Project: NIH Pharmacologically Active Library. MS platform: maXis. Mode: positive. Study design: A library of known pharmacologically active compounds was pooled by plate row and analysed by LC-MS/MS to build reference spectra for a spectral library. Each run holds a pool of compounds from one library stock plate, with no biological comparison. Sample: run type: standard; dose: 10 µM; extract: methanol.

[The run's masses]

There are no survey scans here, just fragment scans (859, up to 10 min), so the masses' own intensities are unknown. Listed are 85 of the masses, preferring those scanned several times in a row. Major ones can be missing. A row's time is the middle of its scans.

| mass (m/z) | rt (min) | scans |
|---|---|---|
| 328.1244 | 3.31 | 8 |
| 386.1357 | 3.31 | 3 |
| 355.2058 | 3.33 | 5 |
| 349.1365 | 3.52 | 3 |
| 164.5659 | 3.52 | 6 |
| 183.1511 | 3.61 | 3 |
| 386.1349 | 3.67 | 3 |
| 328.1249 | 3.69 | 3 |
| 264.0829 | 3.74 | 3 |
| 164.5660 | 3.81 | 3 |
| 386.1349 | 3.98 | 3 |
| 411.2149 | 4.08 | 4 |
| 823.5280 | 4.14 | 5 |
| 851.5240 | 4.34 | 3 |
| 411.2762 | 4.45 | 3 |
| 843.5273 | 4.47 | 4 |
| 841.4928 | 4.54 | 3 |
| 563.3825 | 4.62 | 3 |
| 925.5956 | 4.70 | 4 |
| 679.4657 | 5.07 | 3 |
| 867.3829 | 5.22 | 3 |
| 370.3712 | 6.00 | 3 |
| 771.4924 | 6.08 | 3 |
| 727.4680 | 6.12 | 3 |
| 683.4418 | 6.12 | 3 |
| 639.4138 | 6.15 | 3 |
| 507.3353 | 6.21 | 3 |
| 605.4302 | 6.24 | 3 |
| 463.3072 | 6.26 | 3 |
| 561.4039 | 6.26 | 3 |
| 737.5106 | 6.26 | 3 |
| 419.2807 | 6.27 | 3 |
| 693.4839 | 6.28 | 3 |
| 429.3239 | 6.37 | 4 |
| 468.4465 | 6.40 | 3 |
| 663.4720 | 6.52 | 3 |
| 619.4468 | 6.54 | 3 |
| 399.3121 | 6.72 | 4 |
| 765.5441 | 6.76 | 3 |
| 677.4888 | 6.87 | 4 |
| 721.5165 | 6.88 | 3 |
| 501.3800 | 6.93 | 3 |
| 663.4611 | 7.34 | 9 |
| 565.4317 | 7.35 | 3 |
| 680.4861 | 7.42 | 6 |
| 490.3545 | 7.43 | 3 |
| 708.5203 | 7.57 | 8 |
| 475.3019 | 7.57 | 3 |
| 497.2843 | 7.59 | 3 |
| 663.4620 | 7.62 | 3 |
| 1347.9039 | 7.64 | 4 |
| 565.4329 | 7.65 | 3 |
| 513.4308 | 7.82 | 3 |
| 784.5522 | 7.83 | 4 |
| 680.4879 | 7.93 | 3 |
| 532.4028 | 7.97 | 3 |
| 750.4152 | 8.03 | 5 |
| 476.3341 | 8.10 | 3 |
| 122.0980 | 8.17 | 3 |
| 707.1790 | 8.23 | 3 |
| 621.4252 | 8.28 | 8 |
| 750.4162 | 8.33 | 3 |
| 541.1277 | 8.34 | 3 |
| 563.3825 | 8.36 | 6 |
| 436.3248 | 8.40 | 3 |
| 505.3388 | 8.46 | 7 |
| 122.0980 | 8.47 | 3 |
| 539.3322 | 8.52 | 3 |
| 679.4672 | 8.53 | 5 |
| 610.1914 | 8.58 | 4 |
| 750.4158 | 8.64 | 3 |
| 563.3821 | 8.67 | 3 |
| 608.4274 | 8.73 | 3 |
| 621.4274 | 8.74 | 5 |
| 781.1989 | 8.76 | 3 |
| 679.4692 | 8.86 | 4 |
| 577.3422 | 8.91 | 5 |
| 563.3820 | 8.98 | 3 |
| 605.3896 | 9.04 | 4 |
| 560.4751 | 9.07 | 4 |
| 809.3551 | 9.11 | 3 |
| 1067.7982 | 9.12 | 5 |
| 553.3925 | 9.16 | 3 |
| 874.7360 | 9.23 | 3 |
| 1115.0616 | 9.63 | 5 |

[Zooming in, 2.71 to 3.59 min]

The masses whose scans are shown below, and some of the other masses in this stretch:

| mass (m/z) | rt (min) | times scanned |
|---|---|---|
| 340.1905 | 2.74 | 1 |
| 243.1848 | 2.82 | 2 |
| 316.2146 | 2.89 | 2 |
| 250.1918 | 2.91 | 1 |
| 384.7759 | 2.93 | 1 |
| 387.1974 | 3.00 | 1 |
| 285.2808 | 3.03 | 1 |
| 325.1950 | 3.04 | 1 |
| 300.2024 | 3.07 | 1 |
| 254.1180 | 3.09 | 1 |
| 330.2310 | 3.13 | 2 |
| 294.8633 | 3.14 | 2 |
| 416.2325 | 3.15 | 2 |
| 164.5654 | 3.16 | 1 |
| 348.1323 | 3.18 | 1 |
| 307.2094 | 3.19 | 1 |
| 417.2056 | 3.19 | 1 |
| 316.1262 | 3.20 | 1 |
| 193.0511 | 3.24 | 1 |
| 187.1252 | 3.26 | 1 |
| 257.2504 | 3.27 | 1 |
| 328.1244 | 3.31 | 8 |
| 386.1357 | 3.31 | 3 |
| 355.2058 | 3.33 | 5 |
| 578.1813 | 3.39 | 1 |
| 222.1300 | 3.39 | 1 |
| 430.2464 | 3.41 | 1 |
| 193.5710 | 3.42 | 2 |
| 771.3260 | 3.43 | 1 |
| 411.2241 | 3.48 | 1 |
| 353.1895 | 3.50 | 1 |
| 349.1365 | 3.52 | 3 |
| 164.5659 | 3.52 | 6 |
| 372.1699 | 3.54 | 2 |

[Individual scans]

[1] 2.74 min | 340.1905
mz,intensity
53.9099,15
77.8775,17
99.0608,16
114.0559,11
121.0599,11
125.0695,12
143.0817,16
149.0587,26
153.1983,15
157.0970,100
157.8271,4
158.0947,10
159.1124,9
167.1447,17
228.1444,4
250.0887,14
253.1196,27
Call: Assigned product ions: 253.1196 C12H17N2O4+, 157.0970 C7H13N2O2+, 149.0587 C9H9O2+, 143.0817 C6H11N2O2+, 125.0695 C6H9N2O+, 114.0559 C5H8NO2+. [M+H]+ of C16H25N3O5, probably Xamoterol, O=C(NCCNCC(O)COc1ccc(O)cc1)N1CCOCC1. (p = 0.71).
Chance of each structure for C16H25N3O5 [M+H]+: Xamoterol, O=C(NCCNCC(O)COc1ccc(O)cc1)N1CCOCC1, p=0.71 | other, p=0.29

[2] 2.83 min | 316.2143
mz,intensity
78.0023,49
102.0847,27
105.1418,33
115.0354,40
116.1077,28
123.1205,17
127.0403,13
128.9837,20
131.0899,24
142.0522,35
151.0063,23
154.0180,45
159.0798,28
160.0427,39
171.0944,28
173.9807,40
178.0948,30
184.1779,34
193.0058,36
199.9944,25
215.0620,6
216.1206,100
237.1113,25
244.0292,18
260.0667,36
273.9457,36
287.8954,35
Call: Ion formula probably C16H30NO5+. A better scan would help confirm this. Some main peaks are unassigned, so the spectrum may be mixed.

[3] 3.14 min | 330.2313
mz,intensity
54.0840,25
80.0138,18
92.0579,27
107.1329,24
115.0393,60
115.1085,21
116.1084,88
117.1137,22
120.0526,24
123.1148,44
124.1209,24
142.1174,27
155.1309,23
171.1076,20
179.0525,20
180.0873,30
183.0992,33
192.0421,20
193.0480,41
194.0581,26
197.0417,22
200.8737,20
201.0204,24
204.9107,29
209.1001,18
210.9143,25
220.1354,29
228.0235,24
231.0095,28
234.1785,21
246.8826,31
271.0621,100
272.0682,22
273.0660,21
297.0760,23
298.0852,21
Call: Ion formula probably C17H32NO5+. A better scan would help confirm this. Some main peaks are unassigned, so the spectrum may be mixed.

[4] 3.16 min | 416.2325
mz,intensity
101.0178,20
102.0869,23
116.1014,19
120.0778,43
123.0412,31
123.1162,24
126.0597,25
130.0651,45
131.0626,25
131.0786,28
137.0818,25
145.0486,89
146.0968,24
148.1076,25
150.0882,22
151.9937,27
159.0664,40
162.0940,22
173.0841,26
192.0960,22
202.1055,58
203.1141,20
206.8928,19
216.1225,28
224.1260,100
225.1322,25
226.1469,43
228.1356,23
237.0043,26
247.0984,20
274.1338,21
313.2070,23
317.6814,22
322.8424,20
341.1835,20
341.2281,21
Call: Ion C20H34NO8+, likely [M+H]+ of C20H33NO8; structure open. A better scan would help confirm this. (p = 0.81).
Chance of each structure for C20H33NO8 [M+H]+: COC(=O)CCC(=O)OCCN1C(C)(C)CC(OC(=O)CCC(=O)O)CC1(C)C (in silico), p=0.14 | other, p=0.86

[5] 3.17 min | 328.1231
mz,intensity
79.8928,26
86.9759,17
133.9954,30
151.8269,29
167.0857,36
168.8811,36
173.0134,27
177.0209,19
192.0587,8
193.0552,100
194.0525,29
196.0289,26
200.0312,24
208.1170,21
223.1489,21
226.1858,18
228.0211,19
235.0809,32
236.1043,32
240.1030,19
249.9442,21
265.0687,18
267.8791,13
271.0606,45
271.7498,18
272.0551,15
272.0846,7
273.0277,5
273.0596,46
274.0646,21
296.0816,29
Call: Assigned ions: 271.0606 C15H12ClN2O+, 236.1043 C16H14NO+, 173.0134 C11H6Cl+, 167.0857 C13H11+. Ion formula probably C18H19ClN3O+. Some main peaks are unassigned, so the spectrum may be mixed.

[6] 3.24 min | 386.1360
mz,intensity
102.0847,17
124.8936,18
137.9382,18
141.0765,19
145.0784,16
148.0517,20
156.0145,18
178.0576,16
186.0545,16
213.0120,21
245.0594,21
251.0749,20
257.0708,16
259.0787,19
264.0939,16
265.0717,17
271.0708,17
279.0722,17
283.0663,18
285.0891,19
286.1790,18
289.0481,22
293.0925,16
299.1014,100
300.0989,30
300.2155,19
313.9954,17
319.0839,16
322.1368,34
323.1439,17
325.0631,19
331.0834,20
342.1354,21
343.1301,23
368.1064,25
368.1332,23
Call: Neutral losses: HNCO to 343.1301. [M+H]+ of C20H17F2N3O3, probably Sarafloxacin, O=C(O)c1cn(-c2ccc(F)cc2)c2cc(N3CCNCC3)c(F)cc2c1=O. A better scan would help confirm this. (p = 0.89).
Chance of each structure for C20H17F2N3O3 [M+H]+: Sarafloxacin, O=C(O)c1cn(-c2ccc(F)cc2)c2cc(N3CCNCC3)c(F)cc2c1=O, p=0.89 | other, p=0.11

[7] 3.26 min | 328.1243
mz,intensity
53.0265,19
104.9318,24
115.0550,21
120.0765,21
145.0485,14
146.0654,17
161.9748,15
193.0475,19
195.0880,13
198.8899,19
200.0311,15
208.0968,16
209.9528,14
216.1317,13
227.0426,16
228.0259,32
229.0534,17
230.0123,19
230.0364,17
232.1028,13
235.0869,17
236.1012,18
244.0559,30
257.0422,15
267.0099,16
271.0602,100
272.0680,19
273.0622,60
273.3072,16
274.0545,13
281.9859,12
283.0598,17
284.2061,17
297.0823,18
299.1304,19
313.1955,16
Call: Neutral losses: CH5N to 297.0823. Assigned product ions: 271.0602 C15H12ClN2O+, 230.0123 C11H5ClN3O+, 115.0550 C9H7+. [M+H]+ of C18H18ClN3O; best candidate, uncertain: Loxapine, CN1CCN(C2=Nc3ccccc3Oc3ccc(Cl)cc32)CC1. Some main peaks are unassigned, so the spectrum may be mixed.

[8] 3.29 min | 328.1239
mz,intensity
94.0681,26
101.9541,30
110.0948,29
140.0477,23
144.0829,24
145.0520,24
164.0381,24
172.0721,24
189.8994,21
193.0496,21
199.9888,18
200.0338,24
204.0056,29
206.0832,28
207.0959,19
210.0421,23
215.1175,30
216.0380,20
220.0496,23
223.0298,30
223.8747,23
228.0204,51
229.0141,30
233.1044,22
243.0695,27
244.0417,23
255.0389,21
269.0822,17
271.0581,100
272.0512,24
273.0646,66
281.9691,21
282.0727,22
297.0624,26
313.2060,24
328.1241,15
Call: Assigned ions: 228.0204 C13H7ClNO+, 215.1175 C13H15N2O+. Ion formula probably C18H19ClN3O+. (p = 0.68)

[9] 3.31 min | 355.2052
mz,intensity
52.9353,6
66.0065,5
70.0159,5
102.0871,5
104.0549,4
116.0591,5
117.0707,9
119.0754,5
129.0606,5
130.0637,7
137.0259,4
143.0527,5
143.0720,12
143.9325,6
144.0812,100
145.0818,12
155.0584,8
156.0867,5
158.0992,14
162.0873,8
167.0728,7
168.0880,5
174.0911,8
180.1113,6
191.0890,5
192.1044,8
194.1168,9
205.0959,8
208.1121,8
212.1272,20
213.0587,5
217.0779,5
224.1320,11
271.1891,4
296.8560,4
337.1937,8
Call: Fragments: 212.1272 C11H18NO3+, 208.1121 C15H14N+, 205.0959 C11H13N2O2+, 194.1168 C11H16NO2+, 144.0812 C10H10N+, 117.0707 C9H9+. Ion formula probably C21H27N2O3+. (p = 0.73)

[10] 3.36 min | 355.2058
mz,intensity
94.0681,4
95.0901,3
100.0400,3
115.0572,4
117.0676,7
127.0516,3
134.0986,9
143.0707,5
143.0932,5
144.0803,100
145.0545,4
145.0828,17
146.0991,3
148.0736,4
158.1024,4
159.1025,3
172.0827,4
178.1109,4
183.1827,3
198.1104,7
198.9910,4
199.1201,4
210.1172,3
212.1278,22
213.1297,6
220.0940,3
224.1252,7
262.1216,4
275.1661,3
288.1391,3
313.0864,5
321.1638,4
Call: Assigned ions: 224.1252 C12H18NO3+, 212.1278 C11H18NO3+, 144.0803 C10H10N+. Ion formula probably C21H27N2O3+. (p = 0.68)

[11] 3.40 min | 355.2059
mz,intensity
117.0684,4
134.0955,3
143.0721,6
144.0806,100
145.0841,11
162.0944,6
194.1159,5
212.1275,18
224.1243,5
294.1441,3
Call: Assigned product ions: 212.1275 C11H18NO3+, 194.1159 C11H16NO2+, 144.0806 C10H10N+. Composition C21H27N2O3+; not identified further. (p = 1.00)

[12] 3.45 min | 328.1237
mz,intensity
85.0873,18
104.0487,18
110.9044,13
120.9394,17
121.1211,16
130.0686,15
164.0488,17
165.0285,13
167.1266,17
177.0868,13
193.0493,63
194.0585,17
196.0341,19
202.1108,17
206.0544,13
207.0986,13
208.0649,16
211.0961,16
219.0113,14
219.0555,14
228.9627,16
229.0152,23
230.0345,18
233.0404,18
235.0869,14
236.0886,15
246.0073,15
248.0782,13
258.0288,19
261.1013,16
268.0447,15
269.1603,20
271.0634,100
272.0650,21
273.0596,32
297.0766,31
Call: Fragment formulas: 297.0766 C17H14ClN2O+, 271.0634 C15H12ClN2O+, 230.0345 C13H9ClNO+, 229.0152 C12H6ClN2O+, 194.0585 C13H8NO+, 104.0487 C7H6N+. Composition C18H19ClN3O+; not identified further. Some main peaks are unassigned, so the spectrum may be mixed.

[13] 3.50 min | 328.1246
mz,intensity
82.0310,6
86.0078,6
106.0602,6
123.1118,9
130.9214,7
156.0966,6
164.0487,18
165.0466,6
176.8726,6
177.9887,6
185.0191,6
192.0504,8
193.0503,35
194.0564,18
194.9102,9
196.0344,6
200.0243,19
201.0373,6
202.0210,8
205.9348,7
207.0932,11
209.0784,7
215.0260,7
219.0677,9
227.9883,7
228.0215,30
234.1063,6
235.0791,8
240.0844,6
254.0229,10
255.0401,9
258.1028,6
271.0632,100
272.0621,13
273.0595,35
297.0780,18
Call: Neutral losses: CH5N to 297.0780, C4H8 to 272.0621. Peaks explained: 297.0780 C17H14ClN2O+, 271.0632 C15H12ClN2O+, 228.0215 C13H7ClNO+, 219.0677 C12H12ClN2+, 200.0243 C12H7ClN+, 193.0503 C10H10ClN2+. [M+H]+ of C18H18ClN3O; best candidate, uncertain: Loxapine, CN1CCN(C2=Nc3ccccc3Oc3ccc(Cl)cc32)CC1. (p = 0.58).
Chance of each structure for C18H18ClN3O [M+H]+: Loxapine, CN1CCN(C2=Nc3ccccc3Oc3ccc(Cl)cc32)CC1, p=0.58 | other, p=0.42

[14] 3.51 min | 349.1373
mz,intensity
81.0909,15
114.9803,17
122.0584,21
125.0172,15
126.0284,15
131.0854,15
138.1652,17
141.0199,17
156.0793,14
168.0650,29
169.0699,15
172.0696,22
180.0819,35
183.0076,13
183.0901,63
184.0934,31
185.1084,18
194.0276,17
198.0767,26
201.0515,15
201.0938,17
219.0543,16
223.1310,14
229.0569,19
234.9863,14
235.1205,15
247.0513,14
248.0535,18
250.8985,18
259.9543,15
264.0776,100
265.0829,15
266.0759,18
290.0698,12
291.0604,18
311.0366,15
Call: [M+H]+ of C16H20N4O3S; best candidate, uncertain: Torasemide, Cc1cccc(Nc2ccncc2S(=O)(=O)NC(=O)NC(C)C)c1. A better scan would help confirm this. (p = 0.51).
Chance of each structure for C16H20N4O3S [M+H]+: Torasemide, Cc1cccc(Nc2ccncc2S(=O)(=O)NC(=O)NC(C)C)c1, p=0.51 | 1-[[4-(3-methylanilino)-3-pyridinyl]sulfonyl]-3-propylurea, CCCNC(=O)NS(=O)(=O)c1cnccc1Nc1cccc(C)c1, p=0.04 | Cc1ccc(Nc2ccncc2S(=O)(=O)NC(=O)NC(C)C)cc1, p=0.03 | other, p=0.42

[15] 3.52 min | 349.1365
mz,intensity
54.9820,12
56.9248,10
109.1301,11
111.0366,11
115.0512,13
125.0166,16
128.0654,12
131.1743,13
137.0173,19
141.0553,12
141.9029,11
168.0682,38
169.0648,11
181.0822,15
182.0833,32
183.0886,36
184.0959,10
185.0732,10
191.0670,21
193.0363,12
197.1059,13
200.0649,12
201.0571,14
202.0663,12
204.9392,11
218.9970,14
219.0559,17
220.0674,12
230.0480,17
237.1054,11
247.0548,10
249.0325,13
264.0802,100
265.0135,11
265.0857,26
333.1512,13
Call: Assigned product ions: 264.0802 C12H14N3O2S+, 182.0833 C6H16NO3S+, 168.0682 C5H14NO3S+, 137.0173 C6H5N2S+. [M+H]+ of C16H20N4O3S; best candidate, uncertain: Torasemide, Cc1cccc(Nc2ccncc2S(=O)(=O)NC(=O)NC(C)C)c1. (p = 0.58).
Chance of each structure for C16H20N4O3S [M+H]+: Torasemide, Cc1cccc(Nc2ccncc2S(=O)(=O)NC(=O)NC(C)C)c1, p=0.58 | other, p=0.42

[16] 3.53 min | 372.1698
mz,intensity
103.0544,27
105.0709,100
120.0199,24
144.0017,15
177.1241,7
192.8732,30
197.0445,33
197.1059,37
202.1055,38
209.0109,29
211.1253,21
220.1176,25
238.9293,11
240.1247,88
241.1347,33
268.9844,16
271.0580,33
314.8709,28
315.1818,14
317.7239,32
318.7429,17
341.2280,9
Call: Neutral losses: C5H8O4 to 240.1247. Peaks explained: 241.1347 C15H17N2O+, 197.1059 C13H13N2+, 105.0709 C8H9+. [M+H]+ of C18H21N5O4; a weak lead is Metrifudil, Cc1ccccc1CNc1ncnc2c1ncn2C1OC(CO)C(O)C1O or something close to it. (p = 0.50)

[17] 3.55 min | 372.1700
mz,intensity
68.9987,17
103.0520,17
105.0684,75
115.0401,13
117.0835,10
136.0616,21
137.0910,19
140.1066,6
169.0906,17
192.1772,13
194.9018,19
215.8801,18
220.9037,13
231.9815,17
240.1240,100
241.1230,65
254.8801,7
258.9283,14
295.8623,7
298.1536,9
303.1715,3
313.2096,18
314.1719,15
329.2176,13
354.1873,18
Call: Neutral losses: C5H8O4 to 240.1240. Assigned product ions: 137.0910 C4H13N2O3+, 105.0684 C8H9+. [M+H]+ of C18H21N5O4; best candidate, uncertain: OCC1OC(n2cnc3c(NCCc4ccccc4)ncnc32)C(O)C1O. (p = 0.52). Likely class: Purine nucleosides.
Chance of each structure for C18H21N5O4 [M+H]+: OCC1OC(n2cnc3c(NCCc4ccccc4)ncnc32)C(O)C1O, p=0.52 | Metrifudil, Cc1ccccc1CNc1ncnc2c1ncn2C1OC(CO)C(O)C1O, p=0.08 | OCC1OC(n2ncc3c(NCCc4ccccc4)ncnc32)C(O)C1O, p=0.04 | other, p=0.36

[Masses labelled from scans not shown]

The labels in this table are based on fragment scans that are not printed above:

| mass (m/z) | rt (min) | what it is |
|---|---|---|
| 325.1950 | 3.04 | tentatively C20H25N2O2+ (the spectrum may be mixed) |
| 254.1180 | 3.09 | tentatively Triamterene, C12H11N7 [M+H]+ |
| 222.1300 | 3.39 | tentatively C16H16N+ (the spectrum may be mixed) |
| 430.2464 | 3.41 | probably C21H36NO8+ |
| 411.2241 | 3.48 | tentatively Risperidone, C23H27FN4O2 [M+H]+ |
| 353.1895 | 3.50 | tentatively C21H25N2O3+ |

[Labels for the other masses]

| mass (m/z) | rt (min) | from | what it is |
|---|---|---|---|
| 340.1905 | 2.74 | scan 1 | likely Xamoterol, C16H25N3O5 [M+H]+ |
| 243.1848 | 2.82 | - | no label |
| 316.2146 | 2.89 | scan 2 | tentatively C16H30NO5+ (the spectrum may be mixed) |
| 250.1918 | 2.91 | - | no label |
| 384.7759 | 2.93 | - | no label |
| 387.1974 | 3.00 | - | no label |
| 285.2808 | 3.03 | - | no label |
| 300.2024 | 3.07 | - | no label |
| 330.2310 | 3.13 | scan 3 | tentatively C17H32NO5+ (the spectrum may be mixed) |
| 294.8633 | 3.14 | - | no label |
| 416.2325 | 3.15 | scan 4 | probably C20H33NO8 [M+H]+ |
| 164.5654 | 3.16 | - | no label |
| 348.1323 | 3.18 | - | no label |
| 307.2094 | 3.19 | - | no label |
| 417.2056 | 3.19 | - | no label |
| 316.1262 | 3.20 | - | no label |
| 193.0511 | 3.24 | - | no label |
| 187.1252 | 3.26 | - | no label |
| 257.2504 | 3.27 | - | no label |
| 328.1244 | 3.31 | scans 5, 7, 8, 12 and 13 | tentatively Loxapine, C18H18ClN3O [M+H]+ (the spectrum may be mixed) |
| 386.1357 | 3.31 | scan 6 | likely Sarafloxacin, C20H17F2N3O3 [M+H]+ |
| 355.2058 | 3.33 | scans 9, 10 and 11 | tentatively C21H27N2O3+ |
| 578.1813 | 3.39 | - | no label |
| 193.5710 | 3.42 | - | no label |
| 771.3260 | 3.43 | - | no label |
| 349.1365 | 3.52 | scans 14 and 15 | tentatively Torasemide, C16H20N4O3S [M+H]+ |
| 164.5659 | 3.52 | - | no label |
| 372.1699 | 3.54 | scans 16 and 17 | tentatively Metrifudil or an isomer, C18H21N5O4 [M+H]+ |